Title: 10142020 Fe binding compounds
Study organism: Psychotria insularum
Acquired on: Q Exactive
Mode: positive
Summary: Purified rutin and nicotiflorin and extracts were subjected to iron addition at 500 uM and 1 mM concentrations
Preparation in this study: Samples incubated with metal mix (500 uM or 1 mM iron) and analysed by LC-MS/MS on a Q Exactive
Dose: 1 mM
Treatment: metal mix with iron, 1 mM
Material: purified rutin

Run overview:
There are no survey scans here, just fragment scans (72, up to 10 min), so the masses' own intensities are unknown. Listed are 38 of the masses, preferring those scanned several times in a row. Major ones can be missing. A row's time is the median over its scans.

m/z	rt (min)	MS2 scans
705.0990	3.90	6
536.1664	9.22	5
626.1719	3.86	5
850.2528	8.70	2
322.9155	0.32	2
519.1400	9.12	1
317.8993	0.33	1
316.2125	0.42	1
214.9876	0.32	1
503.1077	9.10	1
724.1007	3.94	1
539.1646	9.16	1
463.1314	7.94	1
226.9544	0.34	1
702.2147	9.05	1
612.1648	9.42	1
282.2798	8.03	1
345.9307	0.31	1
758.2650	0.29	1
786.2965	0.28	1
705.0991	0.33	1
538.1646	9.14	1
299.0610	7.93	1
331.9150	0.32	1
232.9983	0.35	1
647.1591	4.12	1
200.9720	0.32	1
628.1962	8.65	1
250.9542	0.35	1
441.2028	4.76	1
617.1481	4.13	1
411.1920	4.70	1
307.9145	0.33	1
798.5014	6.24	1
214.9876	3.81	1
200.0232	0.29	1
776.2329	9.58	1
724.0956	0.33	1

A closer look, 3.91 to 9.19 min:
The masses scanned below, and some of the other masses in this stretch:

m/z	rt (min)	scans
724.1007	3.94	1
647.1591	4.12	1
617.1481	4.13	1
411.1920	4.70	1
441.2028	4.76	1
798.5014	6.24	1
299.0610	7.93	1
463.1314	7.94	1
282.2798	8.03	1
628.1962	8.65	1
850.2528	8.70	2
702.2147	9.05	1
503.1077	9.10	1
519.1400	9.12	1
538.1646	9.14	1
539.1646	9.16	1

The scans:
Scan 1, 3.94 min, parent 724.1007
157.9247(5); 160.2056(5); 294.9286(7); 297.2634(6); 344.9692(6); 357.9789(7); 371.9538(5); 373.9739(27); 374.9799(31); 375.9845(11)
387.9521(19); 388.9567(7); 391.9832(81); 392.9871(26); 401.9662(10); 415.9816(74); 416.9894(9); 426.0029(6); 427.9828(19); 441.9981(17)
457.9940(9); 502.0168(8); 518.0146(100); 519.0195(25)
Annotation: Ranked ion formulas (unconfirmed): C21H32N3O21P2+, score 0.52. The first would be C21H31N3O21P2 as [M+H]+. Assuming C21H32N3O21P2+: assigned ions: 502.0168 C14H18NO15P2+, 416.9894 C9H9N2O17+.

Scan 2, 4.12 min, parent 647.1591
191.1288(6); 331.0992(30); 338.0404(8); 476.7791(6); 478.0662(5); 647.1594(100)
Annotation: Likely isorhamnetin-3-O-rutinoside, COc1cc(-c2oc3cc(O)cc(O)c3c(=O)c2OC2OC(COC3OC(C)C(O)C(O)C3O)C(O)C(O)C2O)ccc1O or a close isomer (C28H32O16, [M+Na]+). Class: Flavonoids.
Peak formulas, by exact mass: m/z 647.1594 precursor; m/z 338.0404 C16H11NaO7+•; m/z 331.0992 C21H15O4+; m/z 191.1288 C9H19O4+

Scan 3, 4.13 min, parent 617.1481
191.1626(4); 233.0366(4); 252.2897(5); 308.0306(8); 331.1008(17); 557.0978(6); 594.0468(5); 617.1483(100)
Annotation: [M+Na]+ of C27H30O15; a weak lead is kaempferol-3-O-rutinoside, CC1OC(OCC2OC(Oc3c(-c4ccc(O)cc4)oc4cc(O)cc(O)c4c3=O)C(O)C(O)C2O)C(O)C(O)C1O or something close to it.
Peak formulas, by exact mass: m/z 617.1483 precursor; m/z 331.1008 C12H20NaO9+; m/z 308.0306 C15H9NaO6+•
Candidates for C27H30O15 [M+Na]+, with the chance of each: kaempferol-3-O-rutinoside, CC1OC(OCC2OC(Oc3c(-c4ccc(O)cc4)oc4cc(O)cc(O)c4c3=O)C(O)C(O)C2O)C(O)C(O)C1O: 0.48; kaempfenol-3-rham(4)-gluc, CC1OC(OC2C(CO)OC(Oc3c(-c4ccc(O)cc4)oc4cc(O)cc(O)c4c3=O)C(O)C2O)C(O)C(O)C1O: 0.07; Datiscetin-3-O-rutinoside, CC1OC(OCC2OC(Oc3c(-c4ccccc4O)oc4cc(O)cc(O)c4c3=O)C(O)C(O)C2O)C(O)C(O)C1O: 0.07; Kaempferol-7-O-neohesperidoside, CC1OC(OC2C(Oc3c(-c4ccc(O)cc4)oc4cc(O)cc(O)c4c3=O)OC(CO)C(O)C2O)C(O)C(O)C1O: 0.05; Multiflorin B, CC1OC(Oc2c(-c3ccc(O)cc3)oc3cc(O)cc(O)c3c2=O)C(O)C(O)C1OC1OC(CO)C(O)C(O)C1O: 0.03; other: 0.30

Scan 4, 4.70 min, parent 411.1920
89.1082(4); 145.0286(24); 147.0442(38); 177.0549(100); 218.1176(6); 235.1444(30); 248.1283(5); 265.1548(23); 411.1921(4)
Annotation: Likely COc1cc(C=CC(=O)NCCCCNC(=O)C=Cc2ccc(O)cc2)ccc1O (C23H26N2O5, [M+H]+). Class: Cinnamic acids and derivatives.
Peak formulas, by exact mass: m/z 411.1921 precursor; m/z 265.1548 C14H21N2O3+; m/z 248.1283 C14H18NO3+ (piece *CCCCNC(=O)C=Cc1ccc(O)c(OC)c1); m/z 235.1444 C13H19N2O2+ (piece *NCCCCNC(=O)C=Cc1ccc(O)cc1); m/z 218.1176 C13H16NO2+ (piece *CCCCNC(=O)C=Cc1ccc(O)cc1); m/z 177.0549 C10H9O3+ feruloyl acylium; m/z 147.0442 C9H7O2+ coumaroyl acylium; m/z 145.0286 C9H5O2+
Candidates for C23H26N2O5 [M+H]+, with the chance of each: COc1cc(C=CC(=O)NCCCCNC(=O)C=Cc2ccc(O)cc2)ccc1O: 0.73; Coumaroyl feruloylputrescine, COc1cc(C=CC(=O)N(CCCCN)C(=O)C=Cc2ccc(O)cc2)ccc1O: 0.04; other: 0.23

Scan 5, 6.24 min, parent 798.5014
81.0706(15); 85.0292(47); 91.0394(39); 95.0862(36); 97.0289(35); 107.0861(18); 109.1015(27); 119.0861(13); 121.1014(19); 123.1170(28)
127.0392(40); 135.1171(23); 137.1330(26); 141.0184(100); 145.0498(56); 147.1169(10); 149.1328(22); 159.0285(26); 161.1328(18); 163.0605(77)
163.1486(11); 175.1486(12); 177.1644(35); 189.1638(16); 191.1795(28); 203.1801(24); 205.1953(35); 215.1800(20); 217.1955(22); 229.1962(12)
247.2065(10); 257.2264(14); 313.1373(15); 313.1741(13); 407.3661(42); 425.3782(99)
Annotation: Ion C42H72NO13+, likely [M+NH4]+ of C42H68O13; structure open. Class: Prenol lipids.
Peak formulas, by exact mass: m/z 425.3782 C30H49O+; m/z 257.2264 C19H29+; m/z 247.2065 C17H27O+; m/z 229.1962 C17H25+; m/z 217.1955 C16H25+; m/z 215.1800 C16H23+; m/z 205.1953 C15H25+; m/z 203.1801 C15H23+; m/z 191.1795 C14H23+; m/z 189.1638 C14H21+; m/z 177.1644 C13H21+; m/z 175.1486 C13H19+; m/z 163.1486 C12H19+; m/z 163.0605 C6H11O5+; m/z 161.1328 C12H17+; m/z 159.0285 C6H7O5+; m/z 149.1328 C11H17+; m/z 147.1169 C11H15+; m/z 145.0498 C6H9O4+; m/z 141.0184 C6H5O4+; m/z 137.1330 C10H17+; m/z 135.1171 C10H15+; m/z 127.0392 C6H7O3+; m/z 123.1170 C9H15+; m/z 121.1014 C9H13+; m/z 119.0861 C9H11+; m/z 109.1015 C8H13+; m/z 107.0861 C8H11+; m/z 97.0289 C5H5O2+; m/z 95.0862 C7H11+; m/z 91.0394 C3H7O3+; m/z 85.0292 C4H5O2+; m/z 81.0706 C6H9+
Candidates for C42H68O13 [M+NH4]+, with the chance of each: Azukisaponin I, CC1(C)CC(O)C2(C)CCC3(C)C(=CCC4C5(C)CCC(OC6OC(C(=O)O)C(O)C(O)C6OC6OC(CO)C(O)C(O)C6O)C(C)(C)C5CCC43C)C2C1: 0.20; CC1(C)CCC2(C)C(O)CC3(C)C(=CCC4C5(C)CCC(OC6OC(C(=O)O)C(O)C(O)C6OC6OC(CO)C(O)C(O)C6O)C(C)(C)C5CCC43C)C2C1: 0.05; CC1(C)CCC2(CO)CCC3(C)C(=CCC4C5(C)CCC(OC6OC(C(=O)O)C(O)C(OC7OC(CO)C(O)C(O)C7O)C6O)C(C)(C)C5CCC43C)C2C1 (in silico): 0.03; other: 0.72

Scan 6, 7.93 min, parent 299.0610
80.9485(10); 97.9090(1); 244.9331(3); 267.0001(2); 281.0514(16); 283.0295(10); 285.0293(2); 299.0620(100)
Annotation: Reads as siloxane background ion.

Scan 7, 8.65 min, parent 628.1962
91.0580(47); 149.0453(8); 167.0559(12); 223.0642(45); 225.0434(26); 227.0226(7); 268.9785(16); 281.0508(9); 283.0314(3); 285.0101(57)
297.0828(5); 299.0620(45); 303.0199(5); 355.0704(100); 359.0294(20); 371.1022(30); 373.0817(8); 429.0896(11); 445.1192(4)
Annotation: Reads as siloxane background ion.

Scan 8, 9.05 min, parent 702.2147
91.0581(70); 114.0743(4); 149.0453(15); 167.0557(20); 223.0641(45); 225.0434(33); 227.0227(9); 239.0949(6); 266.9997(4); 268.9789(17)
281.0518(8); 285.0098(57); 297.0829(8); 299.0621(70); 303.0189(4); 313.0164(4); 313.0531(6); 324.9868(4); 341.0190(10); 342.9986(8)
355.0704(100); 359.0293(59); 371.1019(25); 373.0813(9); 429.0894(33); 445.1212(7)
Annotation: Reads as siloxane background ion.

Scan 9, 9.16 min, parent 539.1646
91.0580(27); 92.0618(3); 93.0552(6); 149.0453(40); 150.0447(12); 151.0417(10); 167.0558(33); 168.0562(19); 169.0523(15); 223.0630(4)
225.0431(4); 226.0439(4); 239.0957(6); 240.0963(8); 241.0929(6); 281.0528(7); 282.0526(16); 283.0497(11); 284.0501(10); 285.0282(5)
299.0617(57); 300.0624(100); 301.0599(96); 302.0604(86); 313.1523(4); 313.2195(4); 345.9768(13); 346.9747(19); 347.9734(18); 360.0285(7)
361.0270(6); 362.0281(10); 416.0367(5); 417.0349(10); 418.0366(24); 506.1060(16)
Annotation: Small ions: 168.0562 C10H6N3+, 93.0552 C3H9O3+.

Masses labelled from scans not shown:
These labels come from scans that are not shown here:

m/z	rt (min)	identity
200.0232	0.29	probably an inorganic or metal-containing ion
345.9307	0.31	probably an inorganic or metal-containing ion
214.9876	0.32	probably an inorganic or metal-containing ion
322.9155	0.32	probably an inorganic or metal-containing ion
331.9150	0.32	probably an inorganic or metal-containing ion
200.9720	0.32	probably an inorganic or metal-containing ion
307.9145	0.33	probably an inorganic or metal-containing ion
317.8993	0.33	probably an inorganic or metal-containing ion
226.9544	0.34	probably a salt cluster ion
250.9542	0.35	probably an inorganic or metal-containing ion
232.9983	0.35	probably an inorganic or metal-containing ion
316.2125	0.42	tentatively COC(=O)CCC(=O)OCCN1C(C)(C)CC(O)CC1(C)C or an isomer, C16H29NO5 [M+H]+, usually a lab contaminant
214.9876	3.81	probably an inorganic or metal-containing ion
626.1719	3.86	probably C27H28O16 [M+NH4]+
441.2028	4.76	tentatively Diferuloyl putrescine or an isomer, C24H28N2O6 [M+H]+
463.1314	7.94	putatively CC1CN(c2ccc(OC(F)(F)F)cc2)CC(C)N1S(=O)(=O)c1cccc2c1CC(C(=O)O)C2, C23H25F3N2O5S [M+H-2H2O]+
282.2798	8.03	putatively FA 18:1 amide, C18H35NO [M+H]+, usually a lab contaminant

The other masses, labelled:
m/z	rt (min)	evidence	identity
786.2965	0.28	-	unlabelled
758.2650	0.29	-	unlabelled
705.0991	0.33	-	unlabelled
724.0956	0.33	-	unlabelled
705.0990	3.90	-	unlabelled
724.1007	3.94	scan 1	unlabelled
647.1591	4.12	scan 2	likely isorhamnetin-3-O-rutinoside or an isomer, C28H32O16 [M+Na]+
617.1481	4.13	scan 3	tentatively kaempferol-3-O-rutinoside or an isomer, C27H30O15 [M+Na]+
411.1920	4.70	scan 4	likely COc1cc(C=CC(=O)NCCCCNC(=O)C=Cc2ccc(O)cc2)ccc1O, C23H26N2O5 [M+H]+
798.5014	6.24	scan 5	probably C42H68O13 [M+NH4]+
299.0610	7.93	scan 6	probably a siloxane background ion
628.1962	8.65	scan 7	probably a siloxane background ion
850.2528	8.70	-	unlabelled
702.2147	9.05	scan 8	probably a siloxane background ion
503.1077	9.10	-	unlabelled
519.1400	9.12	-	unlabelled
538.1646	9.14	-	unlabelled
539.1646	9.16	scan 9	unlabelled
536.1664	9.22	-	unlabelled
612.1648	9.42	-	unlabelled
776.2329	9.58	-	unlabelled